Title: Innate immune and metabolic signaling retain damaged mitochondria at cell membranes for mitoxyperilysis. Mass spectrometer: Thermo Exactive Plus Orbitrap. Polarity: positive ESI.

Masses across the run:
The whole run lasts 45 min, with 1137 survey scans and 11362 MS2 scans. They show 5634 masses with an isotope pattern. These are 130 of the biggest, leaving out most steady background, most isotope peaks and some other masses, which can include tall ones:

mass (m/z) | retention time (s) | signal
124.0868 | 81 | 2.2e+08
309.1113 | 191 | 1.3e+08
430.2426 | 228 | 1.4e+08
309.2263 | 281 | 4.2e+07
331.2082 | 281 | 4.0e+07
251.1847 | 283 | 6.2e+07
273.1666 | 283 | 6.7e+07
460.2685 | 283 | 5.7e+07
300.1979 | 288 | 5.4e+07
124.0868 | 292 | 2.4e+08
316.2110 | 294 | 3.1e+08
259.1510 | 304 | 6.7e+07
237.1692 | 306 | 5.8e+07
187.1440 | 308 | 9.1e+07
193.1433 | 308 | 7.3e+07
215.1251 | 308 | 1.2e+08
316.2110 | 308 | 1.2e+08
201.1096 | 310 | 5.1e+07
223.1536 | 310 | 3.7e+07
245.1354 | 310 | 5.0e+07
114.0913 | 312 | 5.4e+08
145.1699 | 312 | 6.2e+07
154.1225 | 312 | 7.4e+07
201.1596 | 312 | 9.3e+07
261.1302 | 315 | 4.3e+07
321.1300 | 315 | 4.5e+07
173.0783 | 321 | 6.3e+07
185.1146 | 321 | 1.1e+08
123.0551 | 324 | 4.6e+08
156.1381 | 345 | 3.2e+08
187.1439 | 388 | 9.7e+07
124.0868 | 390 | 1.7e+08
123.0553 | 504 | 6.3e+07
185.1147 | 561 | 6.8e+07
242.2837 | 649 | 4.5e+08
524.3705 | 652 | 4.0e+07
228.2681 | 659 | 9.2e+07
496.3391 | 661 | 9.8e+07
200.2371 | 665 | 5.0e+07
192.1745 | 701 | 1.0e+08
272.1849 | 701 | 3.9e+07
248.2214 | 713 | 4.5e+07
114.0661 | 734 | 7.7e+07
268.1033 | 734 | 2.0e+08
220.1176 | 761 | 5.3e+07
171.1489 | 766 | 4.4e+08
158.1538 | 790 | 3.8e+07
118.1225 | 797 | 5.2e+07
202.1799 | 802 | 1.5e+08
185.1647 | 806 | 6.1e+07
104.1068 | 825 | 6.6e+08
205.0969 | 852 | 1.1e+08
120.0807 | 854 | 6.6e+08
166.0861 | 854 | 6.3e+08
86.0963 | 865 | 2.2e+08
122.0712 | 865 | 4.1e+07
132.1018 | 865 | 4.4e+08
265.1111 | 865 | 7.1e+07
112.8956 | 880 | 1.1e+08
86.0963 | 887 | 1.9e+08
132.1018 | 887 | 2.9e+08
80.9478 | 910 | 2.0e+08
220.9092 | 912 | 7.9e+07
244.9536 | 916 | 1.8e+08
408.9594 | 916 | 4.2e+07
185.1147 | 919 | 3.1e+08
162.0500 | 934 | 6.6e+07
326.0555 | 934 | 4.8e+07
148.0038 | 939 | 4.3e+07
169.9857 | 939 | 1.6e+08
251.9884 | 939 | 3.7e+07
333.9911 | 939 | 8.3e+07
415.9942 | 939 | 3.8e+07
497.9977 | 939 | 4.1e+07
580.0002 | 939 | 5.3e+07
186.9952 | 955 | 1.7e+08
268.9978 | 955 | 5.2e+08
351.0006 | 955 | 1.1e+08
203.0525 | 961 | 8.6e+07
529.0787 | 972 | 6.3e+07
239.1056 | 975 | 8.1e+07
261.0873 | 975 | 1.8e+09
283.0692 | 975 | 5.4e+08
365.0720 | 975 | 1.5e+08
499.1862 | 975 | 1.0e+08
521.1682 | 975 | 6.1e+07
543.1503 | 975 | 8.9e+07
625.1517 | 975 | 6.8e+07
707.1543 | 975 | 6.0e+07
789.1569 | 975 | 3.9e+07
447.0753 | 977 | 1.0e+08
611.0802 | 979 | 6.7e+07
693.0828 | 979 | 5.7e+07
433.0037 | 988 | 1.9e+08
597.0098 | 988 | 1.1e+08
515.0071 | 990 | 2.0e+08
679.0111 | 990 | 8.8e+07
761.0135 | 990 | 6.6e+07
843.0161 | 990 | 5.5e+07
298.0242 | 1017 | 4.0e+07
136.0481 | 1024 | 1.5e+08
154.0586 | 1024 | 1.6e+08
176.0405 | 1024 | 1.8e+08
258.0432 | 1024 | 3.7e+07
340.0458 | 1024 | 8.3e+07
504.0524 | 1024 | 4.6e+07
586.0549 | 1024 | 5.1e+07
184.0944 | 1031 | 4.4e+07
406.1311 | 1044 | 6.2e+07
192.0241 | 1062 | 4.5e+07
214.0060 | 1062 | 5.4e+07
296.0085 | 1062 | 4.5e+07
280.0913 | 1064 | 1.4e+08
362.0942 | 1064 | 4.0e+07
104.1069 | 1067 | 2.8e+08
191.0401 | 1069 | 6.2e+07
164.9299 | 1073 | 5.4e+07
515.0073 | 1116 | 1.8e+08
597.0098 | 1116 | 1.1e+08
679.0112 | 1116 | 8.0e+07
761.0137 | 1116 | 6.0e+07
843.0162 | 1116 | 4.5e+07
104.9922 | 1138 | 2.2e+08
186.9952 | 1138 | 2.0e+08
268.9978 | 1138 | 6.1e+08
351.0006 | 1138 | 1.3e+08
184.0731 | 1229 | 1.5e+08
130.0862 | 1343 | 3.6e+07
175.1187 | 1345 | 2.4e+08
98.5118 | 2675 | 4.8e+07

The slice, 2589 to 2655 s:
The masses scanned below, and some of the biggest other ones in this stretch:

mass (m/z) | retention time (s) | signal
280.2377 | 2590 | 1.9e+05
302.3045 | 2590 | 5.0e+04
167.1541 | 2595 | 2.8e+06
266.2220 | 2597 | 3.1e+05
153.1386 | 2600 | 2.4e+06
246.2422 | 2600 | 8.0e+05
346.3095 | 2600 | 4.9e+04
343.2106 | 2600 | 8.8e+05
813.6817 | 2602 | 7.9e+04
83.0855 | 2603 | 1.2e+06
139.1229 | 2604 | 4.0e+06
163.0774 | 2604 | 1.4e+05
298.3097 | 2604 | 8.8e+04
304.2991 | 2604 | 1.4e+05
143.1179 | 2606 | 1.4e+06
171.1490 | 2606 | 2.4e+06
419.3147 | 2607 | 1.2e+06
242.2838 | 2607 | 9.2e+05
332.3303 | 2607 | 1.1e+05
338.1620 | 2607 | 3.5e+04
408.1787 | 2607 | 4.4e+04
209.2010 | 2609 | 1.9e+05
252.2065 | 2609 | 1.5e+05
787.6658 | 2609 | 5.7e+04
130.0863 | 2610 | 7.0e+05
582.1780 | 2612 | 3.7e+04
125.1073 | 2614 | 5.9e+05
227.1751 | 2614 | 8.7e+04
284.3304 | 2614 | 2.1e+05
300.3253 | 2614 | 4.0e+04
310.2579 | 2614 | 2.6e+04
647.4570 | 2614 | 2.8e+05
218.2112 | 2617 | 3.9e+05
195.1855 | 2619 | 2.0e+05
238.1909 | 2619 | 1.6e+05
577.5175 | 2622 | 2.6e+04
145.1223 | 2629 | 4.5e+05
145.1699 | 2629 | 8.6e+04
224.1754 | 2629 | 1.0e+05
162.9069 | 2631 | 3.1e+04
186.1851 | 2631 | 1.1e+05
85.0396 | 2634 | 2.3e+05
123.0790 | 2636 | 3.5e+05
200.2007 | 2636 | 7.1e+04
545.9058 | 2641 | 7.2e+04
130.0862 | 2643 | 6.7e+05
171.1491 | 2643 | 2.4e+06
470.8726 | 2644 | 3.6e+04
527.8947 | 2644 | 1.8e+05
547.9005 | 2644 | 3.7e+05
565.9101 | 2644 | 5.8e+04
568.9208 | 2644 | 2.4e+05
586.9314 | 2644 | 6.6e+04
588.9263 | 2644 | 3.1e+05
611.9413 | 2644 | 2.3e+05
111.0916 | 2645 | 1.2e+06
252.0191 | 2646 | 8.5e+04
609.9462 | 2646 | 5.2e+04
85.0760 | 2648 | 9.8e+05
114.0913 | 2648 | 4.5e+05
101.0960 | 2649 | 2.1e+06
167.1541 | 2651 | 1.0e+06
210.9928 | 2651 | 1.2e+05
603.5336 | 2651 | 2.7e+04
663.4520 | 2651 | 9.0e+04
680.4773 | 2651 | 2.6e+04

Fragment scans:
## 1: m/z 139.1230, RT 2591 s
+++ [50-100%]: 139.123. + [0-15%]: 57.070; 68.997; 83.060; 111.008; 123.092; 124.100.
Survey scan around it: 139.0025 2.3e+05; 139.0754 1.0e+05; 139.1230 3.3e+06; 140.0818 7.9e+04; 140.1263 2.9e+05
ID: Neutral losses: C4H8 to 83.060. Ion formula probably C8H15N2+.

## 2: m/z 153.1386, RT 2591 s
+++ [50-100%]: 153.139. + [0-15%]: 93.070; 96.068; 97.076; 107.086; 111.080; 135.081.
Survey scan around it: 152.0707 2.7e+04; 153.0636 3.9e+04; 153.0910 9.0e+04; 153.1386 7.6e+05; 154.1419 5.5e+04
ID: Neutral losses: C4H8 to 97.076. The ion is C9H17N2+. This scan alone may not settle the call. Estimated probability 0.94.

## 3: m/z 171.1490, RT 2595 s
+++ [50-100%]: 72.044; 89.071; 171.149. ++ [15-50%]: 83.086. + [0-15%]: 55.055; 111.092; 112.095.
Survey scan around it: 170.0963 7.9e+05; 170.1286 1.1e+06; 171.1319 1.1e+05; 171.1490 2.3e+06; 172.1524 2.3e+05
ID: C9H19N2O+; most likely C9H18N2O as [M+H]+. No structure assigned. Estimated probability 0.91.
Possible structures for C9H18N2O [M+H]+ (probability): 0.28 3-Cyclohexyl-1,1-dimethylurea, CN(C)C(=O)NC1CCCCC1 | 0.72 something else

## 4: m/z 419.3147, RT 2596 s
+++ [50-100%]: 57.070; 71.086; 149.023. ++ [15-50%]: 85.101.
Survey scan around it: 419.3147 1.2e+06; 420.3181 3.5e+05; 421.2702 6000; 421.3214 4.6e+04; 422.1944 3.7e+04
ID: The ion is best explained as C26H43O4+.

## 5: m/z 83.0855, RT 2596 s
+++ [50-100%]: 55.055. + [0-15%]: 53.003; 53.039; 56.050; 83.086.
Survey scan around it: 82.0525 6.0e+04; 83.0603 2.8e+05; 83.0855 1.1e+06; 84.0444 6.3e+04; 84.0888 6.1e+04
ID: The ion is C6H11+. Estimated probability 0.99.

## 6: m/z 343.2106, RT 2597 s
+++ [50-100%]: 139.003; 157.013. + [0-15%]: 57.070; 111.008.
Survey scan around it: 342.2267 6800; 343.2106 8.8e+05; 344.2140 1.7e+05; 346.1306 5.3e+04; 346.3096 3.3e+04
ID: Tentatively tributyl (Z)-prop-1-ene-1,2,3-tricarboxylate, CCCCOC(=O)C=C(CC(=O)OCCCC)C(=O)OCCCC or a related isomer (C18H30O6, [M+H]+). Estimated probability 0.53. Likely class: Carboxylic acids and derivatives.

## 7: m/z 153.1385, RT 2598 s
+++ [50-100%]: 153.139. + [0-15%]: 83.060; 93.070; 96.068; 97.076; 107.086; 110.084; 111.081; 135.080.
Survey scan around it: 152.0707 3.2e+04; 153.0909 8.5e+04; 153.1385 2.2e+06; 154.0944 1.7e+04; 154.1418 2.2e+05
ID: The ion is C9H17N2+. Estimated probability 0.96.

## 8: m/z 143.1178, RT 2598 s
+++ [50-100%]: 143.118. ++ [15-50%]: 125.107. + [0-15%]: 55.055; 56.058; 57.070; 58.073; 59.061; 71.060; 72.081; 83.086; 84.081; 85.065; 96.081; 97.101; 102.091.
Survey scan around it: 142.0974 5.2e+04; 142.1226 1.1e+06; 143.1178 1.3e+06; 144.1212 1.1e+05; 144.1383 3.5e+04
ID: The ion is C7H15N2O+. Estimated probability 0.92.

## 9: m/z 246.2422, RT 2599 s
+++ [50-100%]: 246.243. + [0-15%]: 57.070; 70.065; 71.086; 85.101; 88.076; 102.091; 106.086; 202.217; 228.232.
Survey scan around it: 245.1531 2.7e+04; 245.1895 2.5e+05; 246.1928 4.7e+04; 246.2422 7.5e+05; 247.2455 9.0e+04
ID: The ion is C14H32NO2+. Estimated probability 1.00.

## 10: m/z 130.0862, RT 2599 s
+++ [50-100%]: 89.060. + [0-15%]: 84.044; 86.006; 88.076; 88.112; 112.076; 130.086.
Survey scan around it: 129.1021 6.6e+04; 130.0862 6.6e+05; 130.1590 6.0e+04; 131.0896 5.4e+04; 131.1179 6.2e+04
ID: The ion is C6H12NO2+. Estimated probability 0.98.

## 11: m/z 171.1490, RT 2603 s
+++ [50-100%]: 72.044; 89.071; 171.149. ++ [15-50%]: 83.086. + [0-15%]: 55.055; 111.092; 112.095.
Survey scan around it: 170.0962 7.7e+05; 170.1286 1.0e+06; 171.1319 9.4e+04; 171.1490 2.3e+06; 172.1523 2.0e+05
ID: C9H19N2O+; most likely C9H18N2O as [M+H]+. No structure assigned. Estimated probability 0.91.
Possible structures for C9H18N2O [M+H]+ (probability): 0.28 3-Cyclohexyl-1,1-dimethylurea, CN(C)C(=O)NC1CCCCC1 | 0.72 something else

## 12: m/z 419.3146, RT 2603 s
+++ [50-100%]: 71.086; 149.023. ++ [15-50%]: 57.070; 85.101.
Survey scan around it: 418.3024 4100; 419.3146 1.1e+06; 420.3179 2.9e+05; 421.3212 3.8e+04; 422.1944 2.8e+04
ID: The ion is best explained as C26H43O4+.

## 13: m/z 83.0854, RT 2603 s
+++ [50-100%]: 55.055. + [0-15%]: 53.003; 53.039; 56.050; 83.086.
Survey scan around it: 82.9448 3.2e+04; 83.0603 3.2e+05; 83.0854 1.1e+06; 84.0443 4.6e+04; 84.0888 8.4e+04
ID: The ion is C6H11+. Estimated probability 0.99.

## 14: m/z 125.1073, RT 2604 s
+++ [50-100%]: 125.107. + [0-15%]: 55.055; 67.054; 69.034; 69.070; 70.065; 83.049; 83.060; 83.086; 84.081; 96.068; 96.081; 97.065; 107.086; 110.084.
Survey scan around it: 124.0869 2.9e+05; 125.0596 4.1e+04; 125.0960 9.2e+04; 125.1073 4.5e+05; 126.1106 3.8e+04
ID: The ion is C7H13N2+. Estimated probability 0.98.

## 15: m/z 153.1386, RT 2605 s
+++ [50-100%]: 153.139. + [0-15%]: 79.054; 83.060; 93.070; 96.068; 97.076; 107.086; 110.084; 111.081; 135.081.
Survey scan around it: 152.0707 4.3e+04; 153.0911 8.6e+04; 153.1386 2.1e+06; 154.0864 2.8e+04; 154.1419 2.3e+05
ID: The ion is C9H17N2+. Estimated probability 0.96.

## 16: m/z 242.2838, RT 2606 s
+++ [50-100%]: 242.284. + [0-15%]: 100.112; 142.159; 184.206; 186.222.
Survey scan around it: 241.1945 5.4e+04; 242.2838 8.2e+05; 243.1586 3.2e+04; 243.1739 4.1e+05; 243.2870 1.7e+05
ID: C16H36N, seen as [M]+; assigned to Tetrabutylammonium, CCCC[N+](CCCC)(CCCC)CCCC. Estimated probability 0.96.
Possible structures for C16H36N [M]+ (probability): 0.96 Tetrabutylammonium, CCCC[N+](CCCC)(CCCC)CCCC | 0.04 something else

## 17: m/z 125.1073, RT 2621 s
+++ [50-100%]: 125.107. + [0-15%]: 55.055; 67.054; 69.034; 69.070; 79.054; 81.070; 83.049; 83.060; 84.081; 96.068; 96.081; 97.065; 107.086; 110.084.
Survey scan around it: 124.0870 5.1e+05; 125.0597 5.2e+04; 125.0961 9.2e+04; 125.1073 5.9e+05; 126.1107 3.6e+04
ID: The ion is C7H13N2+. Estimated probability 0.98.

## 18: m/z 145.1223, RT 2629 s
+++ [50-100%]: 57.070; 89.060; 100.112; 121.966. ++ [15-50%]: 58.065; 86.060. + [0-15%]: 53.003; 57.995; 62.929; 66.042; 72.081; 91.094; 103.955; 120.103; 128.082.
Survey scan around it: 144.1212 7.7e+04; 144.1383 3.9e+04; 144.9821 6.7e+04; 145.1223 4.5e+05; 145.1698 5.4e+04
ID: Neutral losses: C4H8 to 89.060. The ion is C8H17O2+. This scan alone may not settle the call. Much of the strong signal is not assigned to this ion.

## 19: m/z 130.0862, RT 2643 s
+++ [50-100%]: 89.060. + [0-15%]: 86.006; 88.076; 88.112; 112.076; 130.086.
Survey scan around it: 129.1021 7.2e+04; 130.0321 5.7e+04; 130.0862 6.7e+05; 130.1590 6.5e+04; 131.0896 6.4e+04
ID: The ion is C6H12NO2+. Estimated probability 0.98.

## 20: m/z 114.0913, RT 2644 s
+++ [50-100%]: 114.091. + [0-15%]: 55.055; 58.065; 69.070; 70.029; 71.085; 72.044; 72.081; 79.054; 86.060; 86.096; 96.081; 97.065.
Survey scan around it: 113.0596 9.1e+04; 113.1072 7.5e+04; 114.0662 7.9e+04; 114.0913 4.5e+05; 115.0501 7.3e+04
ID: The ion is C6H12NO+. Estimated probability 1.00.

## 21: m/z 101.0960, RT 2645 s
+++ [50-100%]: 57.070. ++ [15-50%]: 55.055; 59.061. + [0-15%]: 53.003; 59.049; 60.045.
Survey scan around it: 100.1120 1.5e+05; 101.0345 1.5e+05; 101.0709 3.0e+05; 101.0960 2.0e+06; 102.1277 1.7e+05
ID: C6H13O+; most likely C6H12O as [M+H]+. No structure assigned. Estimated probability 0.91. Likely class: Organooxygen compounds.
Possible structures (probability): 0.16 n-Butyl vinyl ether, C=COCCCC as [M+H]+ | 0.04 2-Butoxyethanol, CCCCOCCO as [M+H-H2O]+ | 0.04 1-ethenoxy-2-methylpropane, C=COCC(C)C as [M+H]+ | 0.03 3-methylpentanal, CCC(C)CC=O as [M+H]+ | 0.03 3,3-Dimethylbutyraldehyde, CC(C)(C)CC=O as [M+H]+ | 0.70 something else

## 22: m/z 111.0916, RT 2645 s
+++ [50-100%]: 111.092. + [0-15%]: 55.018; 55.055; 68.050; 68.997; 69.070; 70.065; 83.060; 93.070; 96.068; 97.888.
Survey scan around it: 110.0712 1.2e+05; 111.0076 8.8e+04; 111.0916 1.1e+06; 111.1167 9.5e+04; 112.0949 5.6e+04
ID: The ion is C6H11N2+. Estimated probability 0.97.

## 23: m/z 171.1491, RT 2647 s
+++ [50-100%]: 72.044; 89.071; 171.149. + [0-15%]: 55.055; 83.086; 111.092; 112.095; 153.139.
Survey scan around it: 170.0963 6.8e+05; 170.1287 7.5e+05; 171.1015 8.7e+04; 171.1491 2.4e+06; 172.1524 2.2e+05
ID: C9H19N2O+; most likely C9H18N2O as [M+H]+. No structure assigned. Estimated probability 0.91.
Possible structures for C9H18N2O [M+H]+ (probability): 0.28 3-Cyclohexyl-1,1-dimethylurea, CN(C)C(=O)NC1CCCCC1 | 0.72 something else

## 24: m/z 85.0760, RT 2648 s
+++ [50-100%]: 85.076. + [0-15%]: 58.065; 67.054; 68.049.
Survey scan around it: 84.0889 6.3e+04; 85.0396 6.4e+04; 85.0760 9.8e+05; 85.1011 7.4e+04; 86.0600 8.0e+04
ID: The ion is C4H9N2+. Estimated probability 1.00.
Possible structures for C4H8N2 [M+H]+ (probability): 0.06 4-aminobutanenitrile, N#CCCCN | 0.04 2-methylpropane-1,3-diimine, CC(C=N)C=N | 0.90 something else

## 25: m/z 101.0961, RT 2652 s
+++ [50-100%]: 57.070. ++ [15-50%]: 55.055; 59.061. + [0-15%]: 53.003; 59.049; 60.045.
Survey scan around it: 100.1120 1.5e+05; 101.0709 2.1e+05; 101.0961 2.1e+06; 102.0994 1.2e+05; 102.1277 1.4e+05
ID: C6H13O+; most likely C6H12O as [M+H]+. No structure assigned. Estimated probability 0.91. Likely class: Organooxygen compounds.
Possible structures (probability): 0.16 n-Butyl vinyl ether, C=COCCCC as [M+H]+ | 0.04 2-Butoxyethanol, CCCCOCCO as [M+H-H2O]+ | 0.04 1-ethenoxy-2-methylpropane, C=COCC(C)C as [M+H]+ | 0.03 3-methylpentanal, CCC(C)CC=O as [M+H]+ | 0.03 3,3-Dimethylbutyraldehyde, CC(C)(C)CC=O as [M+H]+ | 0.70 something else

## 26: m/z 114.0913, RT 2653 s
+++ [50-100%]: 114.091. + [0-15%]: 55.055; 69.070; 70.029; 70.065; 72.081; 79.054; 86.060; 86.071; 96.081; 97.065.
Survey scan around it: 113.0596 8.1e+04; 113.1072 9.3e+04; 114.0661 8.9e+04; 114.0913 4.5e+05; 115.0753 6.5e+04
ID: The ion is C6H12NO+. Estimated probability 1.00.

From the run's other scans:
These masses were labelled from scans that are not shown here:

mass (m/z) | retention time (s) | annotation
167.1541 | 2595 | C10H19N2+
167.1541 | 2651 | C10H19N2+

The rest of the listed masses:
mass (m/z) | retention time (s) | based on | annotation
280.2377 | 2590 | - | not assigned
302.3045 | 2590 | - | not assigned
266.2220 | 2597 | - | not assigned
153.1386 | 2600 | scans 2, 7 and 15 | probably C9H17N2+
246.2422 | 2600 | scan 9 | C14H32NO2+
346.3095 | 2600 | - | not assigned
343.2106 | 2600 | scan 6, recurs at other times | tentatively tributyl (Z)-prop-1-ene-1,2,3-tricarboxylate or an isomer, C18H30O6 [M+H]+, usually a lab contaminant (perhaps background, or a peak's tail)
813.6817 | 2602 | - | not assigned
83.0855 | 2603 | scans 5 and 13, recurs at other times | C6H11+ (perhaps background, or a peak's tail)
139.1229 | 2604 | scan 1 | tentatively C8H15N2+
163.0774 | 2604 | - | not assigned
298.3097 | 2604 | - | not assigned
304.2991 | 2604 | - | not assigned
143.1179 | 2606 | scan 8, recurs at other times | C7H15N2O+ (perhaps background, or a peak's tail)
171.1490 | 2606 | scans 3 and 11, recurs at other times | probably C9H18N2O [M+H]+ (perhaps background, or a peak's tail)
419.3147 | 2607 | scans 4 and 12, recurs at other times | C26H43O4+ (perhaps background, or a peak's tail)
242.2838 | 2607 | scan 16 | Tetrabutylammonium, C16H36N [M]+, usually a lab contaminant
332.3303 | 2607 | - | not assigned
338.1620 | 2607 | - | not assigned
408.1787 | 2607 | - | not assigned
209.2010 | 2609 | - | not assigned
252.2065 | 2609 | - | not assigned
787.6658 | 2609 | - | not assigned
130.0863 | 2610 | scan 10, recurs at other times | C6H12NO2+ (perhaps background, or a peak's tail)
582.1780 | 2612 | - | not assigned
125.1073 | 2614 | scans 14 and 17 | C7H13N2+
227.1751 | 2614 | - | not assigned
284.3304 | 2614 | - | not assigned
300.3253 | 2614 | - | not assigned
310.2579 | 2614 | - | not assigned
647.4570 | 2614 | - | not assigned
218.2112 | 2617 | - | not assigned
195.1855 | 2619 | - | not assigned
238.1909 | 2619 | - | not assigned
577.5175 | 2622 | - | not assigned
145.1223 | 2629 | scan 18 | probably C8H17O2+ (the spectrum may be mixed)
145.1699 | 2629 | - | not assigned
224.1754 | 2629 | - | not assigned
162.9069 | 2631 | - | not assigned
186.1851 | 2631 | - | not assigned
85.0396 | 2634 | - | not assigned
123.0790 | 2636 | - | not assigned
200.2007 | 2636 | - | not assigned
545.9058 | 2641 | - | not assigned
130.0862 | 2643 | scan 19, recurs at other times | C6H12NO2+ (perhaps background, or a peak's tail)
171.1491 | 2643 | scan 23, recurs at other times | probably C9H18N2O [M+H]+ (perhaps background, or a peak's tail)
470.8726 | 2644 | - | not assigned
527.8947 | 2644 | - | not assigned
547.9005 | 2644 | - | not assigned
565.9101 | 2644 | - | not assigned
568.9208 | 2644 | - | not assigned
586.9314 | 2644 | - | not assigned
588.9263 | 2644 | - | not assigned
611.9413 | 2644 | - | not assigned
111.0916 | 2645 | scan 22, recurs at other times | C6H11N2+ (perhaps background, or a peak's tail)
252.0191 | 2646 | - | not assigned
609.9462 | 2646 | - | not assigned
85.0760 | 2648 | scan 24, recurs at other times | C4H9N2+ (perhaps background, or a peak's tail)
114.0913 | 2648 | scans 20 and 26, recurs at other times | C6H12NO+ (perhaps background, or a peak's tail)
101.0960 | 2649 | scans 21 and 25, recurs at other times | probably C6H12O [M+H]+ (perhaps background, or a peak's tail)
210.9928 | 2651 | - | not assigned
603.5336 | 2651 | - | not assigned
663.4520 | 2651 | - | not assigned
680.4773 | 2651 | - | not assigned